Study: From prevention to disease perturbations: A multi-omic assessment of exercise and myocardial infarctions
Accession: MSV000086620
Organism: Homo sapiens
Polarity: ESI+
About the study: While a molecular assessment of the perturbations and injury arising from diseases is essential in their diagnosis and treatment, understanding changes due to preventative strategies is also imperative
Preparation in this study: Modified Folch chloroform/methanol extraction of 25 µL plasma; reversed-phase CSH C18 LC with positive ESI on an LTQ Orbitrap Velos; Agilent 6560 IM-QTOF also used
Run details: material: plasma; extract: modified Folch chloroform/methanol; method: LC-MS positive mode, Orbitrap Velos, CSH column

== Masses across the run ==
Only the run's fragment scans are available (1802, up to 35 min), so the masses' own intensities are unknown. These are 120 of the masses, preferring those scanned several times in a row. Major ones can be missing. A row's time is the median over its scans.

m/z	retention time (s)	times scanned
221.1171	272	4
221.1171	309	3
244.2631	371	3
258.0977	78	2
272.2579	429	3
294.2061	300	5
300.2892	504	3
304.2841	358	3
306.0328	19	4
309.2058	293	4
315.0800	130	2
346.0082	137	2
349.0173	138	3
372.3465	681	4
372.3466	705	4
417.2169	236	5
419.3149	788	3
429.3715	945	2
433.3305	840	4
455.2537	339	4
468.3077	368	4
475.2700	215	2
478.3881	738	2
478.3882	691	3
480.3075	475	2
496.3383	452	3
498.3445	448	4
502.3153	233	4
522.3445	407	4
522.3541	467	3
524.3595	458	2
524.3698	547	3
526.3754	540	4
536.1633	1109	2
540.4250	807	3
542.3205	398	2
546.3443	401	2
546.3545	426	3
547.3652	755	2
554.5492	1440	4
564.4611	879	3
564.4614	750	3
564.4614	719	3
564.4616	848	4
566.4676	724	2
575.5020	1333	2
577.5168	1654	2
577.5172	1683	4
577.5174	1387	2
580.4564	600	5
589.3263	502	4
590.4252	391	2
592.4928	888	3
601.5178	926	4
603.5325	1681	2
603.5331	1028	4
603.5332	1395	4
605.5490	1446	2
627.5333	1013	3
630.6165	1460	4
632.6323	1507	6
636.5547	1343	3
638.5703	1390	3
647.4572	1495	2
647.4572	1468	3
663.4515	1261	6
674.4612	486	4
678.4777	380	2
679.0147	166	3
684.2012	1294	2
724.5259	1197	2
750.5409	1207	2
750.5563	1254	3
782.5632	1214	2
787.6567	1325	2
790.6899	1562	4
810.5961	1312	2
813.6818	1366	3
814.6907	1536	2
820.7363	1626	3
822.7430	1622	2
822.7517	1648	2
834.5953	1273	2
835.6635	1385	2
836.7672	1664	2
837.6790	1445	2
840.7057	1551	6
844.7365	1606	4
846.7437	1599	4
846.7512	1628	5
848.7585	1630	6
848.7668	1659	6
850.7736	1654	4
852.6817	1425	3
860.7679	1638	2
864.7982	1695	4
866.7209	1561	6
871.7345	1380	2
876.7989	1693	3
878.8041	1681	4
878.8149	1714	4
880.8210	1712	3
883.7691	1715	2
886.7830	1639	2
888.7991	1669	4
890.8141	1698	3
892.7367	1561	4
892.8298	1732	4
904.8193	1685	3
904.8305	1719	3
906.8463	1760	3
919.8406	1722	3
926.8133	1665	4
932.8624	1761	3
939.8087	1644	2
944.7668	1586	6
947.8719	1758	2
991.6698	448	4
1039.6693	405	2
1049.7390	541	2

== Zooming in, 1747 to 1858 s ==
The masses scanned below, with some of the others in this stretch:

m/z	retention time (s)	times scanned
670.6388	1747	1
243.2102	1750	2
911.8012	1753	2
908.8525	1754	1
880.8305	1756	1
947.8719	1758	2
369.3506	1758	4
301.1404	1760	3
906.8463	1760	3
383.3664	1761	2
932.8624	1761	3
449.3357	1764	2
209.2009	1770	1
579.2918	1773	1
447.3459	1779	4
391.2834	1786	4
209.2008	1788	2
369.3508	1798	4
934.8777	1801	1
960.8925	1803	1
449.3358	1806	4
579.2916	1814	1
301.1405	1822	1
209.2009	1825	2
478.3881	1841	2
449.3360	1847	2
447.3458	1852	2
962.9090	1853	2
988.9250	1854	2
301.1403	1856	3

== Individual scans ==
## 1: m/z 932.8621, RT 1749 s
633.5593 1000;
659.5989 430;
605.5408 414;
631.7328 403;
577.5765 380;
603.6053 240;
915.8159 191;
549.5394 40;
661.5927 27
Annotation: The ion is C59H114NO6+.

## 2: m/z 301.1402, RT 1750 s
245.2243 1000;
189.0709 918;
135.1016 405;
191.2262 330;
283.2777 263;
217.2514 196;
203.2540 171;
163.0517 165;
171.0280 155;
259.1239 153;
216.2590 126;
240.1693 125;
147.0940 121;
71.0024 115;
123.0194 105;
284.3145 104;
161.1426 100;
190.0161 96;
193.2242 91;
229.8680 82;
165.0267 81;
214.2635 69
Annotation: Ion formula probably C16H22NaO4+. A better scan would help confirm this.

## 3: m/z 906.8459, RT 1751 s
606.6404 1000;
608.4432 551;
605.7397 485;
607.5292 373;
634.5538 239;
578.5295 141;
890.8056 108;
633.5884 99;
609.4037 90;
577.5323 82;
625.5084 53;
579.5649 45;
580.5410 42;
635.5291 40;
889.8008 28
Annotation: The ion is C57H112NO6+.

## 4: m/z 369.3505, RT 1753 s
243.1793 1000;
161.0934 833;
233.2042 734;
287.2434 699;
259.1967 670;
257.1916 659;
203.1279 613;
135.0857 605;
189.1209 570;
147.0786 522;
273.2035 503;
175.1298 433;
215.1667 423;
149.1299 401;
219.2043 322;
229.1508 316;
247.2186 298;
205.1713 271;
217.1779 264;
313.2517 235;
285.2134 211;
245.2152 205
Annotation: The ion is C27H45+. A better scan would help confirm this. Much of the strong signal is not assigned to this ion.

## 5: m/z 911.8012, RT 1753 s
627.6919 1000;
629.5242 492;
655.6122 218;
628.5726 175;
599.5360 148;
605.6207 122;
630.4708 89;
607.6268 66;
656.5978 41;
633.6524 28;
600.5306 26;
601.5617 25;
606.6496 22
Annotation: The ion is C57H108NaO6+. A better scan would help confirm this.

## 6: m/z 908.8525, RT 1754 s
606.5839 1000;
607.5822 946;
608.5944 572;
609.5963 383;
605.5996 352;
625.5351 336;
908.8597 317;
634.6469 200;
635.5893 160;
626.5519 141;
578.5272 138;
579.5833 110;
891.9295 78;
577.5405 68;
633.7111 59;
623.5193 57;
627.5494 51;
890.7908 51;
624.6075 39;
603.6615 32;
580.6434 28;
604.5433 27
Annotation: The ion is C57H112NO6+. The selected precursor is its M+2 isotope peak.

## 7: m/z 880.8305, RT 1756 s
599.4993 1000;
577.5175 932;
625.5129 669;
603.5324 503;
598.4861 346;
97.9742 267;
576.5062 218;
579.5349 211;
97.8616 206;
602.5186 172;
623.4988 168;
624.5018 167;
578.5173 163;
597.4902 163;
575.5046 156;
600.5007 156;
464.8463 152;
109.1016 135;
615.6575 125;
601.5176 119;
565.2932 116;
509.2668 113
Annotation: The ion is C55H110NO6+.

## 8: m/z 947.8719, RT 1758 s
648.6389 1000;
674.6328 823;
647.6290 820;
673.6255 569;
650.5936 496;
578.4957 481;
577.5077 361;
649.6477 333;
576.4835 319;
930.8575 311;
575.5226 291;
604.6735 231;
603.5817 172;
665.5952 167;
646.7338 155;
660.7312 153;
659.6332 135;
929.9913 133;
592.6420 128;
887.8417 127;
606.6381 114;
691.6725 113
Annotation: Ion formula probably C59H115N2O6+. A better scan would help confirm this. (p = 0.78).
Peak assignments:
  575.5226: C34H71O6+
  576.4835: C35H64N2O4+•
  577.5077: C36H67NO4+•
  603.5817: C39H75N2O2+
  604.6735: C42H86N+
  649.6477: C43H85O3+
  659.6332: C44H83O3+
  673.6255: C43H81N2O3+
  674.6328: C43H82N2O3+•
  691.6725: C44H87N2O3+
  887.8417: C58H111O5+ loss of CH4N2O

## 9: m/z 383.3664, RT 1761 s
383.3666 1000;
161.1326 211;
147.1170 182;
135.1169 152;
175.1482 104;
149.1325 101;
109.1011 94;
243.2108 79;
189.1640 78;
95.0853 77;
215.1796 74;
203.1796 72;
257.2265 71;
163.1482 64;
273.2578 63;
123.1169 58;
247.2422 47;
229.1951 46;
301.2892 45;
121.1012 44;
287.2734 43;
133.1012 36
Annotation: The ion is C28H47+. (p = 1.00).
Peak assignments:
  95.0853: C7H11+
  109.1011: C8H13+
  121.1012: C9H13+
  123.1169: C9H15+
  133.1012: C10H13+
  135.1169: C10H15+
  147.1170: C11H15+
  149.1325: C11H17+
  161.1326: C12H17+
  163.1482: C12H19+
  175.1482: C13H19+
  189.1640: C14H21+
  203.1796: C15H23+
  215.1796: C16H23+
  229.1951: C17H25+
  243.2108: C18H27+
  247.2422: C18H31+
  257.2265: C19H29+
  273.2578: C20H33+
  287.2734: C21H35+ loss of C7H12
  301.2892: C22H37+ loss of C6H10
  383.3666: C28H47+ precursor

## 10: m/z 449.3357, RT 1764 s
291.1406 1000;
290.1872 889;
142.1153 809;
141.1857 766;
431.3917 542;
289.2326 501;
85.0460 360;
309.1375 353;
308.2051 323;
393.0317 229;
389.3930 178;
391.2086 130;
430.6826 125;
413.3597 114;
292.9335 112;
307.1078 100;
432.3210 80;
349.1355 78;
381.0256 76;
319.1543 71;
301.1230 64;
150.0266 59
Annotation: Ion formula probably C26H45N2O4+. A better scan would help confirm this. Much of the strong signal is not assigned to this ion.

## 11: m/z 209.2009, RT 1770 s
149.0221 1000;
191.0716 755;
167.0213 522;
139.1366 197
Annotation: Ion formula probably C13H25N2+. Possibly formed in the source. Much of the strong signal is not assigned to this ion.

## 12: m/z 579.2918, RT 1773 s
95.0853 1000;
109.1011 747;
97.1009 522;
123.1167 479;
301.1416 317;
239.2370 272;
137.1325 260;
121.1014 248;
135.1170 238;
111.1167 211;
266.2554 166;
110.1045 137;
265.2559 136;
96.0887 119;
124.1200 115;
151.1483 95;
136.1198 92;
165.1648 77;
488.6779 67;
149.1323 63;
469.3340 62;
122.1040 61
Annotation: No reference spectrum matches. Tentative formulas, best first: C32H44NaO8+, score 0.19. Small ions: 151.1483 C11H19+, 149.1323 C11H17+, 137.1325 C10H17+, 135.1170 C10H15+, 123.1167 C9H15+, 121.1014 C9H13+, 111.1167 C8H15+, 109.1011 C8H13+, 97.1009 C7H13+, 95.0853 C7H11+.

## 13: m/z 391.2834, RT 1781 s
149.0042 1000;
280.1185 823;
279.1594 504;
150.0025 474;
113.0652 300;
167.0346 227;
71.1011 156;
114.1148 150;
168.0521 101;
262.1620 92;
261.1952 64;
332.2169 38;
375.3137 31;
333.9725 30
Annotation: Ion C24H39O4+, likely [M+H]+ of C24H38O4; structure open. Much of the strong signal is not assigned to this ion.

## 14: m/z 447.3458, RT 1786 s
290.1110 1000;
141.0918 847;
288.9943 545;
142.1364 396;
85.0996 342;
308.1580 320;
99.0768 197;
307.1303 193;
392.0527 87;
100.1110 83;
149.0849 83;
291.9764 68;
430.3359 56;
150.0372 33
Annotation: The ion is C28H47O4+. A better scan would help confirm this. Much of the strong signal is not assigned to this ion.

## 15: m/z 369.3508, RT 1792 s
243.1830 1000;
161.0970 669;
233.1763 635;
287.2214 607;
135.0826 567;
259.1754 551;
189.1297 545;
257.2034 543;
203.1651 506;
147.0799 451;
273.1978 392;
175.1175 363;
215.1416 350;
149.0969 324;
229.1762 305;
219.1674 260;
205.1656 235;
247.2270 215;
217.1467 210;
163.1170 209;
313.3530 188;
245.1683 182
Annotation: The ion is C27H45+. A better scan would help confirm this. Much of the strong signal is not assigned to this ion.

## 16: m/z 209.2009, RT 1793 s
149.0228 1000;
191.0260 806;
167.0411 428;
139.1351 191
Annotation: The ion is C13H25N2+. A better scan would help confirm this. Much of the strong signal is not assigned to this ion.

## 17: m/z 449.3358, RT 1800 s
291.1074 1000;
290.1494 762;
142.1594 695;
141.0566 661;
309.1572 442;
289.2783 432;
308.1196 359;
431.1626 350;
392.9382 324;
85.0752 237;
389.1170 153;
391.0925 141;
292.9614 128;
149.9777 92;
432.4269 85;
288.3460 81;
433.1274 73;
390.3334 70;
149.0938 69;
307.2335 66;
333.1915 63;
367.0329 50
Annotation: Ion formula probably C26H45N2O4+. A better scan would help confirm this.

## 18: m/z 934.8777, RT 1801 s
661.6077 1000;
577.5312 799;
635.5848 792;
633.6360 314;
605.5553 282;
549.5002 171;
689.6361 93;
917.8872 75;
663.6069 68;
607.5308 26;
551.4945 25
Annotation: The ion is C59H116NO6+.

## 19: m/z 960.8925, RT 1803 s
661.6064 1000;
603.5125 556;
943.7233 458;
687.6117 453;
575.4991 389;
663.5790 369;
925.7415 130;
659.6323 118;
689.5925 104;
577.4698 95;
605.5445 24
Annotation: The ion is C61H118NO6+. A better scan would help confirm this.

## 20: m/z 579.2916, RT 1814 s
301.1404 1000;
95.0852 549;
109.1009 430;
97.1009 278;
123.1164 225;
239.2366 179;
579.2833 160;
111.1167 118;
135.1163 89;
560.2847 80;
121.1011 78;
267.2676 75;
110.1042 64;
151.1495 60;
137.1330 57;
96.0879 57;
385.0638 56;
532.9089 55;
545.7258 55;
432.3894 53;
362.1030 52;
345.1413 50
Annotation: Ion formula probably C32H44NaO8+. (p = 0.59).
Peak assignments:
  95.0852: C7H11+
  97.1009: C7H13+
  109.1009: C8H13+
  111.1167: C8H15+
  121.1011: C9H13+
  123.1164: C9H15+
  135.1163: C10H15+
  137.1330: C10H17+
  239.2366: C16H31O+
  267.2676: C18H35O+
  301.1404: C16H22NaO4+

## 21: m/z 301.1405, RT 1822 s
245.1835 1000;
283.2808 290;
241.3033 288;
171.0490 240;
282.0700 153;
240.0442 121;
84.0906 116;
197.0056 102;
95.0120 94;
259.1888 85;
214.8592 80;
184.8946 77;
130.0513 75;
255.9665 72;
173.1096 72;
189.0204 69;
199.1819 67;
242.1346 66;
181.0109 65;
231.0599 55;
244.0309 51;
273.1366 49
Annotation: Ion formula probably C16H22NaO4+. A better scan would help confirm this.

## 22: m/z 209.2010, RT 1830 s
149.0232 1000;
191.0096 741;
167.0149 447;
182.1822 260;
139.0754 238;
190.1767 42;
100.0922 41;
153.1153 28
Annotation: Likely siloxane background ion. A better scan would help confirm this. (p = 0.84)

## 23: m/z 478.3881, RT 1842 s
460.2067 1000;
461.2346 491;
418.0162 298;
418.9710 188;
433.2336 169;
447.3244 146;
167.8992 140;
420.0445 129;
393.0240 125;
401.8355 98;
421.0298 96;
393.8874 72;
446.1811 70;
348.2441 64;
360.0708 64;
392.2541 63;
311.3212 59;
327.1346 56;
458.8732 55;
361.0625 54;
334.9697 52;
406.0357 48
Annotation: Ion formula probably C29H52NO4+. Much of the strong signal is not assigned to this ion.

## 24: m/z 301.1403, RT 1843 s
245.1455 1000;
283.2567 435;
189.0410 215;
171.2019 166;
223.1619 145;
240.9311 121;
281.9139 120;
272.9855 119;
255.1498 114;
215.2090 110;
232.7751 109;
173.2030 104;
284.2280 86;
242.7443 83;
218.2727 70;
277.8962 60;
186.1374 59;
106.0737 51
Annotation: The ion is C16H22NaO4+. A better scan would help confirm this.

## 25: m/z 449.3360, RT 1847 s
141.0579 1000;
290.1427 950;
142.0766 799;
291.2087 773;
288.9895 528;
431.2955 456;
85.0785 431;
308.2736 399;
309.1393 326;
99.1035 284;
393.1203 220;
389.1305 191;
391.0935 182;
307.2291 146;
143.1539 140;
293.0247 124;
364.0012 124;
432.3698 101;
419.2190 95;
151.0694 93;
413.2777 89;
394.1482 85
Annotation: Ion formula probably C26H45N2O4+. A better scan would help confirm this.

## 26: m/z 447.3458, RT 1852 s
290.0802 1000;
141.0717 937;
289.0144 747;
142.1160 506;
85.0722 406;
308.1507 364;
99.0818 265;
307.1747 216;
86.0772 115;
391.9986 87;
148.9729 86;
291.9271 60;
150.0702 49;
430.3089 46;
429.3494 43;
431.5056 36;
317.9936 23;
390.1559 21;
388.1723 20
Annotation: Ion formula probably C28H47O4+. A better scan would help confirm this. Much of the strong signal is not assigned to this ion.

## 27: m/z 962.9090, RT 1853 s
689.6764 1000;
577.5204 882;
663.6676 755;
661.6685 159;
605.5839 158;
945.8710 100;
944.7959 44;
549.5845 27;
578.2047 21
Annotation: The ion is C61H120NO6+. A better scan would help confirm this.

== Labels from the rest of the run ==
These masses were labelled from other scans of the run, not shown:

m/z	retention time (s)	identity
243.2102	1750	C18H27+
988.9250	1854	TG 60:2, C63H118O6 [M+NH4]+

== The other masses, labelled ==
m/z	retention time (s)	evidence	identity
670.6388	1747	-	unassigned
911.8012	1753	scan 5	probably C57H108NaO6+
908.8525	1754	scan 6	perhaps an isotope peak of C57H112NO6+
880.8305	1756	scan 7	probably C55H110NO6+
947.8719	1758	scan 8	tentatively C59H115N2O6+
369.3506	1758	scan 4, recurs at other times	probably C27H45+ (the spectrum may be mixed) (perhaps background, or a peak's tail)
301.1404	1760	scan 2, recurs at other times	tentatively C16H22NaO4+ (perhaps background, or a peak's tail)
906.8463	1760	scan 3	probably C57H112NO6+
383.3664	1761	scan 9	C28H47+
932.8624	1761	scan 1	probably C59H114NO6+
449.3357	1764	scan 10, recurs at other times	tentatively C26H45N2O4+ (the spectrum may be mixed) (perhaps background, or a peak's tail)
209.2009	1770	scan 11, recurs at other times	tentatively C13H25N2+ (the spectrum may be mixed) (perhaps background, or a peak's tail)
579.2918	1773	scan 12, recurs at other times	unassigned (perhaps background, or a peak's tail)
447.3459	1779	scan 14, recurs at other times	probably C28H47O4+ (the spectrum may be mixed) (perhaps background, or a peak's tail)
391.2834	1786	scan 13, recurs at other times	probably C24H38O4 [M+H]+ (the spectrum may be mixed) (perhaps background, or a peak's tail)
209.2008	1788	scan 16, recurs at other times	probably C13H25N2+ (the spectrum may be mixed) (perhaps background, or a peak's tail)
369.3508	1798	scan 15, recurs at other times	probably C27H45+ (the spectrum may be mixed) (perhaps background, or a peak's tail)
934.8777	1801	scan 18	probably C59H116NO6+
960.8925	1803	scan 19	probably C61H118NO6+
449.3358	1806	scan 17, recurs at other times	tentatively C26H45N2O4+ (perhaps background, or a peak's tail)
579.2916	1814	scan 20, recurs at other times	tentatively C32H44NaO8+ (perhaps background, or a peak's tail)
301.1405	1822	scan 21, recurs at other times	tentatively C16H22NaO4+ (perhaps background, or a peak's tail)
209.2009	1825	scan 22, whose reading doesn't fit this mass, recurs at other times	unassigned (perhaps background, or a peak's tail)
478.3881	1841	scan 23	tentatively C29H52NO4+ (the spectrum may be mixed)
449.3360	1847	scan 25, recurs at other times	tentatively C26H45N2O4+ (perhaps background, or a peak's tail)
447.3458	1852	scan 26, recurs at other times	tentatively C28H47O4+ (the spectrum may be mixed) (perhaps background, or a peak's tail)
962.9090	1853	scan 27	probably C61H120NO6+
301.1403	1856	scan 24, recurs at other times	probably C16H22NaO4+ (perhaps background, or a peak's tail)